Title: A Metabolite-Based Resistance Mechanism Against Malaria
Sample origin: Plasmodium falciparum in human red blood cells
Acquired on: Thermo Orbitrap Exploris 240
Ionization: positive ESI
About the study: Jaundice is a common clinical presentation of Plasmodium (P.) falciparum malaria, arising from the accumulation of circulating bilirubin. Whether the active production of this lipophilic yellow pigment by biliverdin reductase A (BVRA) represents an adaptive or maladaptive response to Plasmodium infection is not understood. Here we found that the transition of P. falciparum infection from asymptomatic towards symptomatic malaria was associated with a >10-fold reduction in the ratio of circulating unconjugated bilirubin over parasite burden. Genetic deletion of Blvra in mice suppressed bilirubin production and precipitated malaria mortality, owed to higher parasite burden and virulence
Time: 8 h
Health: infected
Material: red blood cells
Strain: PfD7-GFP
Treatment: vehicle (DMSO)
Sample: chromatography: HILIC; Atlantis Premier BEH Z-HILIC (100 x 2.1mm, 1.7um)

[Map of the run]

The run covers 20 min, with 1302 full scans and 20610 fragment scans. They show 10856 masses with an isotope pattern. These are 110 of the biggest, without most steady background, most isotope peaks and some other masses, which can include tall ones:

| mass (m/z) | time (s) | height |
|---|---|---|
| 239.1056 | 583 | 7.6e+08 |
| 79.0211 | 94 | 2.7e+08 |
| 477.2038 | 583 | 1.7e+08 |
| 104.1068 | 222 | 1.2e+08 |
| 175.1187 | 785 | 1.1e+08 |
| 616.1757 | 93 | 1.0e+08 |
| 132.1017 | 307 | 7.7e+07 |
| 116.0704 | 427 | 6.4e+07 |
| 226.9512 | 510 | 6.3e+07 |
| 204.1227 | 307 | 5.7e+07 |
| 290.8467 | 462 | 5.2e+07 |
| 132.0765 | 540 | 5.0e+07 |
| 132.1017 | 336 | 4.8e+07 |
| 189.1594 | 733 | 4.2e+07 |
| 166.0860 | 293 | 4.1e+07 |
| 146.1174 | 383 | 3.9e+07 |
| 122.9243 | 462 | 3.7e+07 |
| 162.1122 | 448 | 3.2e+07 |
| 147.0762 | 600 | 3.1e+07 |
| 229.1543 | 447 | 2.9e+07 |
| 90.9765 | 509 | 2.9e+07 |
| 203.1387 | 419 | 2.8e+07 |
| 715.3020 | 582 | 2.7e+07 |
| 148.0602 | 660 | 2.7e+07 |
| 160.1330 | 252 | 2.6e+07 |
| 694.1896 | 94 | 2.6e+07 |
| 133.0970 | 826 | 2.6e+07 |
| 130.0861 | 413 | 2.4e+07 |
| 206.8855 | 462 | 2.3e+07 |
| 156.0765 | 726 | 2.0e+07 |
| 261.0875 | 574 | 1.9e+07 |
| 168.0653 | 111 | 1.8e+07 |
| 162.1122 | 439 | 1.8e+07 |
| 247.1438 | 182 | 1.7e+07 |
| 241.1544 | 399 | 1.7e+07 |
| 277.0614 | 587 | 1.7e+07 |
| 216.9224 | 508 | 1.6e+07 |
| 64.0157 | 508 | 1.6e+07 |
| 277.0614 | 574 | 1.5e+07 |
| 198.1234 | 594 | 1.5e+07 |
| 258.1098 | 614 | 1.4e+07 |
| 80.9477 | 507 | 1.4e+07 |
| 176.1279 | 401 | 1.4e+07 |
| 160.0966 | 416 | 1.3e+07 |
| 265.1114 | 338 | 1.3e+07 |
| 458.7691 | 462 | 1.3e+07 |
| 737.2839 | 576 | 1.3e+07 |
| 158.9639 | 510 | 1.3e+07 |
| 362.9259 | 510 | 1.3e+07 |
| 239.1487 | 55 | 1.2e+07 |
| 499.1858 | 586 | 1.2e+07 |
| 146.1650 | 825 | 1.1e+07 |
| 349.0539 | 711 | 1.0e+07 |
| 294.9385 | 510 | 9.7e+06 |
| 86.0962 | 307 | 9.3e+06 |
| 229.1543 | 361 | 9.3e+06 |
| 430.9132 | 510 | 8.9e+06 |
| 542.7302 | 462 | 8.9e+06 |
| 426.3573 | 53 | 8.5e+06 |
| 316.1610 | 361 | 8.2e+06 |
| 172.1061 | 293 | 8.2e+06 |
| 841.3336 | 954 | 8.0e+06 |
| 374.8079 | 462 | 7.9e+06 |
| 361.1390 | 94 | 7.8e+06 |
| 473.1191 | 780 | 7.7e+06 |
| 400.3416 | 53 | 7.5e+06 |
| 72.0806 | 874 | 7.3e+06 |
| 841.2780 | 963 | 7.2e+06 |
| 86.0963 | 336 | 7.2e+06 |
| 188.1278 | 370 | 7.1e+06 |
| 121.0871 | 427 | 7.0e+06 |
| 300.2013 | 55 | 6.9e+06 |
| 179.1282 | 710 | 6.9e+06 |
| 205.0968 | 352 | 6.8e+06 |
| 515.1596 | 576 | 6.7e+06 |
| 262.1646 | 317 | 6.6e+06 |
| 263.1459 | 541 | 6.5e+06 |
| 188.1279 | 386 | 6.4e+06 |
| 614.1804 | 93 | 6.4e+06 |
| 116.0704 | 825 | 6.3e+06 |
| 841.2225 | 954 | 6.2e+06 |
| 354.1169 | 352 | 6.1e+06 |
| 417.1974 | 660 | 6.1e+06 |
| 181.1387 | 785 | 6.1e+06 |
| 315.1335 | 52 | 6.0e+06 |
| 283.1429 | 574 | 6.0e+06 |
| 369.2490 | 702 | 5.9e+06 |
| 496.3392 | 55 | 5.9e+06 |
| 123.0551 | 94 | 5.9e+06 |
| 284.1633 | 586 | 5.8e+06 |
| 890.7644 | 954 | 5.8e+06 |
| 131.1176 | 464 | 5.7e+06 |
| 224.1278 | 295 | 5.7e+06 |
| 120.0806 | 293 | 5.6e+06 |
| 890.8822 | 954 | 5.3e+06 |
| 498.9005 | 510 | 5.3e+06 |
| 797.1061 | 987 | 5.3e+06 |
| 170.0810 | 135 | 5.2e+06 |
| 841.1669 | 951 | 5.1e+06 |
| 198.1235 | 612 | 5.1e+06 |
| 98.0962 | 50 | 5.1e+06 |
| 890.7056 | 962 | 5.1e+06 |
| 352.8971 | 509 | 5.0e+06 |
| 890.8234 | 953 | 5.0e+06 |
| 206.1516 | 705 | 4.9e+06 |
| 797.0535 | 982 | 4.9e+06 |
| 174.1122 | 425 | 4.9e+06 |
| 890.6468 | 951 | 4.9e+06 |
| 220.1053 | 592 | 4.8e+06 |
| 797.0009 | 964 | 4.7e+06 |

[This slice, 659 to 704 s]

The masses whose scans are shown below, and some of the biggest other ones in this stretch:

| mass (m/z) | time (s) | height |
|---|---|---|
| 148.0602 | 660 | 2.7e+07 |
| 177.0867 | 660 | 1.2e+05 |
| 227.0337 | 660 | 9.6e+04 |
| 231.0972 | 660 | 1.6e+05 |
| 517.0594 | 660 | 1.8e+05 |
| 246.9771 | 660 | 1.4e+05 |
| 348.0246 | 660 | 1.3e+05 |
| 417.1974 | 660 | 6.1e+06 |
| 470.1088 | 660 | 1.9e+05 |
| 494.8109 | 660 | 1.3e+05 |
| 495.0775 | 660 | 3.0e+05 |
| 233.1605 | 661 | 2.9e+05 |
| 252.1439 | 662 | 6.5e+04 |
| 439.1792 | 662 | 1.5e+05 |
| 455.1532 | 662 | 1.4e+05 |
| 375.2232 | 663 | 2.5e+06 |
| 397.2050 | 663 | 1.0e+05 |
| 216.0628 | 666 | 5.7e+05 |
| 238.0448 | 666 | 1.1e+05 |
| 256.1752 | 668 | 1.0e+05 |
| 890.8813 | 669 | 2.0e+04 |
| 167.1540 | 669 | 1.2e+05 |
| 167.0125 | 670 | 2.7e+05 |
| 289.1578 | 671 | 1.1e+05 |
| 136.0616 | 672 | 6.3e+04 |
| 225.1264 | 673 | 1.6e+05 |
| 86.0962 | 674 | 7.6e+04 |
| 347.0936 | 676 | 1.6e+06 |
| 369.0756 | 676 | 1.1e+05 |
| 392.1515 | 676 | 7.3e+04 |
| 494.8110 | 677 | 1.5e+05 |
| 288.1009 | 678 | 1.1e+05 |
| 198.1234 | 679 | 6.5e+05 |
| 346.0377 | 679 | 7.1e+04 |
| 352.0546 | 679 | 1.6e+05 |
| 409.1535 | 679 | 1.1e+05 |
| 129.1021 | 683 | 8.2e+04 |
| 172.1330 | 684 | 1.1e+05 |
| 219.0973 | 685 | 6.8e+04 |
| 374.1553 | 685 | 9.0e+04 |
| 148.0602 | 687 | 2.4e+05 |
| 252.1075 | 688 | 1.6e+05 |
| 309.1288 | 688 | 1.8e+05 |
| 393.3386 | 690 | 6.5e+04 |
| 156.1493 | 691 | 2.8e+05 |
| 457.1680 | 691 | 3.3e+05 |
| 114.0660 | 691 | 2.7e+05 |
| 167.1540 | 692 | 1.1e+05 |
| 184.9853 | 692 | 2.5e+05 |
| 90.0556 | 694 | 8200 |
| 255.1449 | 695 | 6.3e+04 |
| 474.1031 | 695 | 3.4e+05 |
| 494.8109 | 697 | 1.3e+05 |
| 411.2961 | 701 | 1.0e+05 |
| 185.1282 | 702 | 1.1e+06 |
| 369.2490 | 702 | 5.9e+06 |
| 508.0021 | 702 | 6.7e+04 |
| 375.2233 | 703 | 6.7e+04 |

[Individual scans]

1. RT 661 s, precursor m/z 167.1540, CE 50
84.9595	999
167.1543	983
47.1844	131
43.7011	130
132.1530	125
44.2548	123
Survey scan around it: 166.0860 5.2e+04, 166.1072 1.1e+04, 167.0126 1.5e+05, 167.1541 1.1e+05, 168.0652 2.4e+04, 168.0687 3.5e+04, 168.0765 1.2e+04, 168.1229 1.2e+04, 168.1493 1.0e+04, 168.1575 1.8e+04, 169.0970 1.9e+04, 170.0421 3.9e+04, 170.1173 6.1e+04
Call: Reads as inorganic or metal-containing ion. This scan alone may not settle the call. Estimated probability 0.78. The spectrum may be mixed.

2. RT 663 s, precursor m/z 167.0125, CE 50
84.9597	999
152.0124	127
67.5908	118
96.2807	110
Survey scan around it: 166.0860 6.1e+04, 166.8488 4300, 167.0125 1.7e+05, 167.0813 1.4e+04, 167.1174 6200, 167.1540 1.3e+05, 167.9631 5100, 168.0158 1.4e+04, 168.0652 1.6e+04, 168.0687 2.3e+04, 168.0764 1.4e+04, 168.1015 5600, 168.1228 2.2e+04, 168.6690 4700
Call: Reads as inorganic or metal-containing ion. This scan alone may not settle the call. Estimated probability 0.78.

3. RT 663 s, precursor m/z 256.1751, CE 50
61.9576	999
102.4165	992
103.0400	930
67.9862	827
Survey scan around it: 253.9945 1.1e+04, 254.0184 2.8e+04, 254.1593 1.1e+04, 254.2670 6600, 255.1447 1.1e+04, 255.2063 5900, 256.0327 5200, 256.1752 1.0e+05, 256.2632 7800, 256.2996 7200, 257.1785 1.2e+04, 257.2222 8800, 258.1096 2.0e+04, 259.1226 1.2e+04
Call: Ion formula C10H26NO6+; adduct and structure open. This ion alone may not settle the call. Much of the strong signal is not assigned to this ion.

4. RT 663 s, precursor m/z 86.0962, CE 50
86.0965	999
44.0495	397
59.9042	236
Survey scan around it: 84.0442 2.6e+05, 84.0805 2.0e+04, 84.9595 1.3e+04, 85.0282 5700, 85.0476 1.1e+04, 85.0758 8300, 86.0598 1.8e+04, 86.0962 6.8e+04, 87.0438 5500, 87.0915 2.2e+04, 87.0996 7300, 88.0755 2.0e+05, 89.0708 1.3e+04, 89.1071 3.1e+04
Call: Ion formula probably C5H12N+. May be an in-source fragment. Estimated probability 0.80.
Peak assignments: 86.0965 C5H12N+ (precursor); 44.0495 C2H6N+ loss of C3H6

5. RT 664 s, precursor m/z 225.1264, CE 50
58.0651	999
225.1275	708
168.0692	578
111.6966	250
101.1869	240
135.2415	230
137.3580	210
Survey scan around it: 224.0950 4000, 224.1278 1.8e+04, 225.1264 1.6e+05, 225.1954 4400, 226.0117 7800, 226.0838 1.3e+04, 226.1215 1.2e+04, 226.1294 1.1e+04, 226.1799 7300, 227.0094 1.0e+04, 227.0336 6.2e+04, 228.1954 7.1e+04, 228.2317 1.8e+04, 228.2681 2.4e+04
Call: Ion formula C8H21N2O3S+; adduct and structure open. Estimated probability 1.00. Likely class: Organic sulfonic acids and derivatives.
Peak assignments: 225.1275 C8H21N2O3S+ (precursor); 168.0692 C5H14NO3S+ loss of C3H7N; 58.0651 C3H8N+

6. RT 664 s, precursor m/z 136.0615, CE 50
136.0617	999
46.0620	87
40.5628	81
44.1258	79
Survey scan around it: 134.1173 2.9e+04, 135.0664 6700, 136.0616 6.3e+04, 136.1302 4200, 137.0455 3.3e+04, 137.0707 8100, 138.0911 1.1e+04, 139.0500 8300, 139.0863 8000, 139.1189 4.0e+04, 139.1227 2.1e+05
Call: Ion formula C5H6N5+; adduct and structure open. This scan alone may not settle the call.

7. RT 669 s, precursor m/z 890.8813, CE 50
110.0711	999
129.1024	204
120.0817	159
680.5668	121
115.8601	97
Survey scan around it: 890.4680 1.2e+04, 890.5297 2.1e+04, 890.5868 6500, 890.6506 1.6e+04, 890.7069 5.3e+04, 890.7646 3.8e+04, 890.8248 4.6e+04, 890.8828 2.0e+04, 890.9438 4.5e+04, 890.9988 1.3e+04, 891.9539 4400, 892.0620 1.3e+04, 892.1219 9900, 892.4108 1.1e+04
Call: By mass alone: 129.1024 C6H13N2O+, 110.0711 C5H8N3+. Commonly read as 110.0711 (histidine immonium), though other structures fit. No confident formula. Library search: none. The spectrum may be mixed.

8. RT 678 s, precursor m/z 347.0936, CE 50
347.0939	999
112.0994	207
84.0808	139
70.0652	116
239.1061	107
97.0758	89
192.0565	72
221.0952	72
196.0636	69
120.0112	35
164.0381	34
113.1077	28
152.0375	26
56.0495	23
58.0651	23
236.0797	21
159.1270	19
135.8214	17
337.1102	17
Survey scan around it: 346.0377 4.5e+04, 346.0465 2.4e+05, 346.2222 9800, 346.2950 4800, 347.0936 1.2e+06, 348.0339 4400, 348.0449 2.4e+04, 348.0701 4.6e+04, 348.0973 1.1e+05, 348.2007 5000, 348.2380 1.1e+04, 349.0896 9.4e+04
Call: C10H23N2O7S2+; most likely C10H22N2O7S2 as [M+H]+. No structure assigned. Estimated probability 0.97. Likely class: Diazinanes.
Candidates for C10H22N2O7S2 [M+H]+, with the chance of each: 0.21 O=S(=O)(O)CCOCCN1CCN(CCS(=O)(=O)O)CC1 (in silico); 0.05 O=S(=O)(O)CCOS(=O)(=O)CCN1CCN(CCO)CC1; 0.74 not listed
Peak assignments: 347.0939 C10H23N2O7S2+ (precursor); 239.1061 C8H19N2O4S+; 221.0952 C8H17N2O3S+; 196.0636 C6H14NO4S+; 164.0381 C5H10NO3S+; 152.0375 C4H10NO3S+; 120.0112 C3H6NO2S+; 113.1077 C6H13N2+; 97.0758 C5H9N2+; 84.0808 C5H10N+; 70.0652 C4H8N+; 58.0651 C3H8N+; 56.0495 C3H6N+

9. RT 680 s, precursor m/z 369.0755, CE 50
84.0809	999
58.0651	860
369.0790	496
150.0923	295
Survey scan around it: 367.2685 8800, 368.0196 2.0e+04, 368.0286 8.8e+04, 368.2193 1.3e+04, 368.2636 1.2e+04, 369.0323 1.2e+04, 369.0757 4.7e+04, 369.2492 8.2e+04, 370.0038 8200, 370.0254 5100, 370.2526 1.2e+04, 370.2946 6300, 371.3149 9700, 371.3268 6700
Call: Elutes with scan 8, and the two masses fit one molecule, C10H22N2O7S2, as [M+H]+ there and [M+Na]+ here. The ion is then C10H22N2NaO7S2+.
Peak assignments: 369.0790 C10H22N2NaO7S2+ (precursor); 84.0809 C5H10N+; 58.0651 C3H8N+

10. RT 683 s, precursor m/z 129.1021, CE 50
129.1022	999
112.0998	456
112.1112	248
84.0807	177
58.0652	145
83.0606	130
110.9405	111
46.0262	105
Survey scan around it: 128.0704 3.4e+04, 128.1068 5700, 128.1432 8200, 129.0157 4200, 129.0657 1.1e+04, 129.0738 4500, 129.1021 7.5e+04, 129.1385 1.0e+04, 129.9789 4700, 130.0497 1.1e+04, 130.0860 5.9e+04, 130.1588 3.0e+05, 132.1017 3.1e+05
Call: Ion formula C6H13N2O+; adduct and structure open. Estimated probability 1.00.
Candidates for C6H12N2O [M+H]+, with the chance of each: 0.22 1-oxido-4-aza-1-azoniabicyclo[2.2.2]octane, [O-][N+]12CCN(CC1)CC2; 0.04 6-hydroxy-1,6-diazabicyclo[3.2.1]octane, ON1CN2CCCC1C2; 0.74 not listed
Peak assignments: 129.1022 C6H13N2O+ (precursor); 84.0807 C5H10N+ loss of CH3NO; 83.0606 C4H7N2+ loss of C2H6O; 58.0652 C3H8N+ loss of C3H5NO

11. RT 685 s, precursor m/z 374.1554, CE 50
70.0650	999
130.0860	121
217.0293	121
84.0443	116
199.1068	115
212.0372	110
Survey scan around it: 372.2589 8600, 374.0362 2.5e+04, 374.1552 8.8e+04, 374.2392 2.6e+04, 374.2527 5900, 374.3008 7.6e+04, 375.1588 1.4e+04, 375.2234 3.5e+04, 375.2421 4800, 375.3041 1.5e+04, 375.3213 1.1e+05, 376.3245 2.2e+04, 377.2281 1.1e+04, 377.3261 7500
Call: C15H24N3O8+; most likely C15H23N3O8 as [M+H]+. No structure assigned. Estimated probability 0.95.
Peak assignments: 199.1068 C9H15N2O3+; 130.0860 C6H12NO2+; 84.0443 C4H6NO+; 70.0650 C4H8N+

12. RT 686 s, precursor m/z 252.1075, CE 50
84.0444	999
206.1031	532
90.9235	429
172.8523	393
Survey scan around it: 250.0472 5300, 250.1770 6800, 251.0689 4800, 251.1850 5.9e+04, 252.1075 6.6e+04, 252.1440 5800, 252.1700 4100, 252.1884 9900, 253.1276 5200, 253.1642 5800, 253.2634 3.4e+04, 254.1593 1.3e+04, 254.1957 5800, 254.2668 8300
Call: Ion formula C9H18NO7+; adduct and structure open. Estimated probability 0.91.
Candidates for C9H17NO7 [M+H]+, with the chance of each: 0.28 CC(OC(C(N)C=O)C(O)C(O)CO)C(=O)O; 0.08 Muramic acid, CC(OC1C(N)C(O)OC(CO)C1O)C(=O)O; 0.04 CC(N)(C(=O)O)C1OC(CO)C(O)C(O)C1O; 0.60 not listed
Peak assignments: 206.1031 C8H16NO5+ loss of CH2O2; 84.0444 C4H6NO+

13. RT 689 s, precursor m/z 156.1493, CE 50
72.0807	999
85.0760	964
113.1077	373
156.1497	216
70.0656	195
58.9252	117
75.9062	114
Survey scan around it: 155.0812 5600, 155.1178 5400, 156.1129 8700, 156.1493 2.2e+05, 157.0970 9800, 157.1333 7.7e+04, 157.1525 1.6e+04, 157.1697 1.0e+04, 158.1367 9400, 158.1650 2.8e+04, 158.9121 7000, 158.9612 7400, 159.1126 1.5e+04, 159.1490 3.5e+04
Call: C8H18N3+; most likely C8H17N3 as [M+H]+. No structure assigned. Estimated probability 0.92.
Peak assignments: 156.1497 C8H18N3+ (precursor); 113.1077 C6H13N2+ loss of C2H5N; 85.0760 C4H9N2+ loss of C4H9N; 72.0807 C4H10N+ loss of C4H8N2; 70.0656 C4H8N+ loss of C4H10N2

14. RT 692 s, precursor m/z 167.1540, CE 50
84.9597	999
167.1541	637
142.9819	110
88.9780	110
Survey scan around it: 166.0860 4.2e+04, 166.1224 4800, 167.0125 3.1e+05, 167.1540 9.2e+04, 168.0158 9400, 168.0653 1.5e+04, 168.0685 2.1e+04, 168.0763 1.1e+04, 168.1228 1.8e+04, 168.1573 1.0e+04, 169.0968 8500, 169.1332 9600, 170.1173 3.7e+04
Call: Ion formula probably C10H19N2+. Much of the strong signal is not assigned to this ion. The spectrum may be mixed.

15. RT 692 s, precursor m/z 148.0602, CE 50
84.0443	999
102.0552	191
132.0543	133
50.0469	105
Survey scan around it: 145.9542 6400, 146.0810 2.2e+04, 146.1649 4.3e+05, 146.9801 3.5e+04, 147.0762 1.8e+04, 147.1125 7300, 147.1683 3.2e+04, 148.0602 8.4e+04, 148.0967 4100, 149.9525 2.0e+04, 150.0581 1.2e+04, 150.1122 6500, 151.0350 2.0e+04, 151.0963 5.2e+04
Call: [M+H]+ of C5H9NO4; a weak lead is glutamic acid, NC(CCC(=O)O)C(=O)O or something close to it. Estimated probability 0.52. Likely class: Carboxylic acids and derivatives.
Candidates for C5H9NO4 [M+H]+, with the chance of each: 0.48 glutamic acid, NC(CCC(=O)O)C(=O)O; 0.05 4-Hydroxyglutamate semialdehyde, NC(CC(O)C=O)C(=O)O; 0.47 not listed
Peak assignments: 102.0552 C4H8NO2+ loss of CH2O2; 84.0443 C4H6NO+ loss of CH2O2 + H2O

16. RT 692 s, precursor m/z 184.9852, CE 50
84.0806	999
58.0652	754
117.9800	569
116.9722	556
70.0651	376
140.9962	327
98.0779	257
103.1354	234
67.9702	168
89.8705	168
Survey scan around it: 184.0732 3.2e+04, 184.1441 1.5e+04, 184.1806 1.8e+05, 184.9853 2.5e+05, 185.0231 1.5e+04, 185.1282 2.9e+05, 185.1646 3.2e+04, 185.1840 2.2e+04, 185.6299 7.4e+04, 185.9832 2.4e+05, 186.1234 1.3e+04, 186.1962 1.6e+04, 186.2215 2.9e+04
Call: Reads as inorganic or metal-containing ion. This scan alone may not settle the call. Estimated probability 0.78. The spectrum may be mixed.

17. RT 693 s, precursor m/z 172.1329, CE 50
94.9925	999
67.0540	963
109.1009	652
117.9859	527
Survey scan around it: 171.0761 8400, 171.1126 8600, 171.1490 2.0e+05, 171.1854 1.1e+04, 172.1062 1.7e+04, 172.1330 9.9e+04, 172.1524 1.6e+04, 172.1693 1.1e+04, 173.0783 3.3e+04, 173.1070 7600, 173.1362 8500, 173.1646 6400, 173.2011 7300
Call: Ion formula C9H18NO2+; adduct and structure open. Estimated probability 0.97.
Peak assignments: 109.1009 C8H13+ loss of CH5NO2; 67.0540 C5H7+

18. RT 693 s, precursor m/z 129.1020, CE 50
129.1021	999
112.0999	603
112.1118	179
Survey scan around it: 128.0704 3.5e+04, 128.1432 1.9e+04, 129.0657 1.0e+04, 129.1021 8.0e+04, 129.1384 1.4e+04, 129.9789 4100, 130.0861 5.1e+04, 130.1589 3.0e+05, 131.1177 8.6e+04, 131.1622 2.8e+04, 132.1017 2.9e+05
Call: C6H13N2O+; most likely C6H12N2O as [M+H]+. No structure assigned. Estimated probability 0.72.
Candidates for C6H12N2O [M+H]+, with the chance of each: 0.23 1-oxido-4-aza-1-azoniabicyclo[2.2.2]octane, [O-][N+]12CCN(CC1)CC2; 0.77 not listed

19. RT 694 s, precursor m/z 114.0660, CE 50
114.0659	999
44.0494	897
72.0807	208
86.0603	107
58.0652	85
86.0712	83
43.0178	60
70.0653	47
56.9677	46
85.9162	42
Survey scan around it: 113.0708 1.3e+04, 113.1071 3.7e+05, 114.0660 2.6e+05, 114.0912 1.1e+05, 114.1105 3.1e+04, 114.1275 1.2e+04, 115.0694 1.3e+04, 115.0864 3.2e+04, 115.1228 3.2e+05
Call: Likely Creatinine, CN1CC(=O)NC1=N (C4H7N3O, [M+H]+). Estimated probability 0.87. Likely class: Carboxylic acids and derivatives.
Candidates for C4H7N3O [M+H]+, with the chance of each: 0.87 Creatinine, CN1CC(=O)NC1=N; 0.13 not listed
Peak assignments: 114.0659 C4H8N3O+ (precursor); 86.0712 C3H8N3+ loss of CO; 58.0652 C3H8N+ loss of CN2O; 44.0494 C2H6N+ loss of C2H2N2O; 43.0178 C2H3O+ loss of C2H5N3

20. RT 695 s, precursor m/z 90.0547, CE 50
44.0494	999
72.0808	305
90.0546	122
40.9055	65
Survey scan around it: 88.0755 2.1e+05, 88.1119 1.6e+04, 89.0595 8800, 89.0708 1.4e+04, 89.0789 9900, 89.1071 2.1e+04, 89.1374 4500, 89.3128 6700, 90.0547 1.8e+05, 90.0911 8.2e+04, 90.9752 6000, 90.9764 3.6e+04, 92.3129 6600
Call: C3H8NO2+; most likely C3H7NO2 as [M+H]+. No structure assigned. Estimated probability 0.78.
Candidates for C3H7NO2 [M+H]+, with the chance of each: 0.29 Alanine, CC(N)C(=O)O; 0.03 Sarcosine, CNCC(=O)O; 0.03 beta-Alanine, NCCC(=O)O; 0.65 not listed
Peak assignments: 90.0546 C3H8NO2+ (precursor); 44.0494 C2H6N+ loss of CH2O2

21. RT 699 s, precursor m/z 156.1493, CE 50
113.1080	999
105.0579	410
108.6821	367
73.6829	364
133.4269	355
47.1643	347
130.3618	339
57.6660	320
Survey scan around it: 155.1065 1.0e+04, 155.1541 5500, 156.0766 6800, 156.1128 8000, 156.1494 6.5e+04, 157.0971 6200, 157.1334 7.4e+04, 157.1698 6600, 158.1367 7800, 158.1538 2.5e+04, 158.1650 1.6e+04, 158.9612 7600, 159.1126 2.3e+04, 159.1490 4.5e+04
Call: Ion formula C8H18N3+; adduct and structure open. This scan alone may not settle the call. Much of the strong signal is not assigned to this ion.

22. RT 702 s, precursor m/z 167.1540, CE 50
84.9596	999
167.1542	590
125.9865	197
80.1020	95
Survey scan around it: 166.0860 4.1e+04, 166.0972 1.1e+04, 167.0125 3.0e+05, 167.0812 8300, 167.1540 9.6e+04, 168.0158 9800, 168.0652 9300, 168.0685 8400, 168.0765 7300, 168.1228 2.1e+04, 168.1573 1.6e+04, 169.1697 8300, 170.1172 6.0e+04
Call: Ion formula probably C10H19N2+. Much of the strong signal is not assigned to this ion. The spectrum may be mixed.

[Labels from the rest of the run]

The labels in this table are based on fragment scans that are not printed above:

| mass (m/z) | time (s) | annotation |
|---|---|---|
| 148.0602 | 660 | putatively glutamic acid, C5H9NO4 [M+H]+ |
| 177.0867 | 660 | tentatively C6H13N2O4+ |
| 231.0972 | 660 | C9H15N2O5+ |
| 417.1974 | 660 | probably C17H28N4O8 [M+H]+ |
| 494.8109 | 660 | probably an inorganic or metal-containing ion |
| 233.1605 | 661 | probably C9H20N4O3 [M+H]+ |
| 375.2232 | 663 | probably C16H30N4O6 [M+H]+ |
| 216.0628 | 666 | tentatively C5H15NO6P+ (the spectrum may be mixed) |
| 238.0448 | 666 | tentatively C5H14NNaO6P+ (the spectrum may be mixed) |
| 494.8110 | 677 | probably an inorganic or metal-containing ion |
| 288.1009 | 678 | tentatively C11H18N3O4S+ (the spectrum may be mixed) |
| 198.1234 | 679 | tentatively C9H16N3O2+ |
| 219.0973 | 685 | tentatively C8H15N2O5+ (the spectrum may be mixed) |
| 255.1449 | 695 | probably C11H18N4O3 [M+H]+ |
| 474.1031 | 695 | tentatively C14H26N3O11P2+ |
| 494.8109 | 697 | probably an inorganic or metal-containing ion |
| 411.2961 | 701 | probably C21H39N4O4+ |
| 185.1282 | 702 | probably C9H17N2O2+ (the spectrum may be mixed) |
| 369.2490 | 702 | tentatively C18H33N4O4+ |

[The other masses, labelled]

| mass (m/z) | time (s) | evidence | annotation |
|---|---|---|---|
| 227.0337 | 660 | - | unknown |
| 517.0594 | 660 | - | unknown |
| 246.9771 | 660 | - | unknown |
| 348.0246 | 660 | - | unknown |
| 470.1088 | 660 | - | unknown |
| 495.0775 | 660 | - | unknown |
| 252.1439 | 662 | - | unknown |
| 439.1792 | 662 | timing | probably [M+Na]+ of the molecule that gives 417.1974 (C17H28N4O8) |
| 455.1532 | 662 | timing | probably [M+K]+ of the molecule that gives 417.1974 (C17H28N4O8) |
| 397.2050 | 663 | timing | probably [M+Na]+ of the molecule that gives 375.2232 (C16H30N4O6) |
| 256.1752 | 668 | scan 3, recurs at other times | probably C10H26NO6+ (the spectrum may be mixed) (perhaps background, or a peak's tail) |
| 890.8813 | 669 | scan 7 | unknown |
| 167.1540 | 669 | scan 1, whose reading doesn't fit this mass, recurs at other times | unknown (perhaps background, or a peak's tail) |
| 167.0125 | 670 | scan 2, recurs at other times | probably an inorganic or metal-containing ion (perhaps background, or a peak's tail) |
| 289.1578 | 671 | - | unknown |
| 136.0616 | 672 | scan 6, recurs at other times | probably C5H6N5+ (perhaps background, or a peak's tail) |
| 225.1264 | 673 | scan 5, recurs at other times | C8H21N2O3S+ (perhaps background, or a peak's tail) |
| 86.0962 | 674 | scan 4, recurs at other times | tentatively C5H12N+ (perhaps background, or a peak's tail) |
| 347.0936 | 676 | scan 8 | probably C10H22N2O7S2 [M+H]+ |
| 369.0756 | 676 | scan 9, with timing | probably [M+Na]+ of the molecule that gives 347.0936 (C10H22N2O7S2) |
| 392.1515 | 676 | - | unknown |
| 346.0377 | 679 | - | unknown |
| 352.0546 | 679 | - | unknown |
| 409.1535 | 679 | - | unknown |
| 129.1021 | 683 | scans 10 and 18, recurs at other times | probably C6H12N2O [M+H]+ (perhaps background, or a peak's tail) |
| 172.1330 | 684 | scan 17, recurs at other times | C9H18NO2+ (perhaps background, or a peak's tail) |
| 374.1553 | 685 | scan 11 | probably C15H23N3O8 [M+H]+ |
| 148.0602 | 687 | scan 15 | tentatively glutamic acid or an isomer, C5H9NO4 [M+H]+ |
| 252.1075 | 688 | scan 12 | C9H18NO7+ |
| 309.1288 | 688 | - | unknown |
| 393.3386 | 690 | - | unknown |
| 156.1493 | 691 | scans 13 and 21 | probably C8H17N3 [M+H]+ |
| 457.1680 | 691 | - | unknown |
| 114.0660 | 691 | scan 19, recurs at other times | likely Creatinine, C4H7N3O [M+H]+ (perhaps background, or a peak's tail) |
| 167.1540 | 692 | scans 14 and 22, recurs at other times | tentatively C10H19N2+ (the spectrum may be mixed) (perhaps background, or a peak's tail) |
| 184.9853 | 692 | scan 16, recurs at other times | probably an inorganic or metal-containing ion (perhaps background, or a peak's tail) |
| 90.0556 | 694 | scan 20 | probably C3H7NO2 [M+H]+ |
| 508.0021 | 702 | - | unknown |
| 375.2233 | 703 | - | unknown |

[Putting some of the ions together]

- At 660 s, 3 masses probably come from one molecule, C17H28N4O8: 417.1974 [M+H]+, 439.1792 [M+Na]+ and 455.1532 [M+K]+.
- At 663 s, 2 masses probably come from one molecule, C16H30N4O6: 375.2232 [M+H]+ and 397.2050 [M+Na]+.
- At 676 s, 2 masses probably come from one molecule, C10H22N2O7S2: 347.0936 [M+H]+ and 369.0756 [M+Na]+.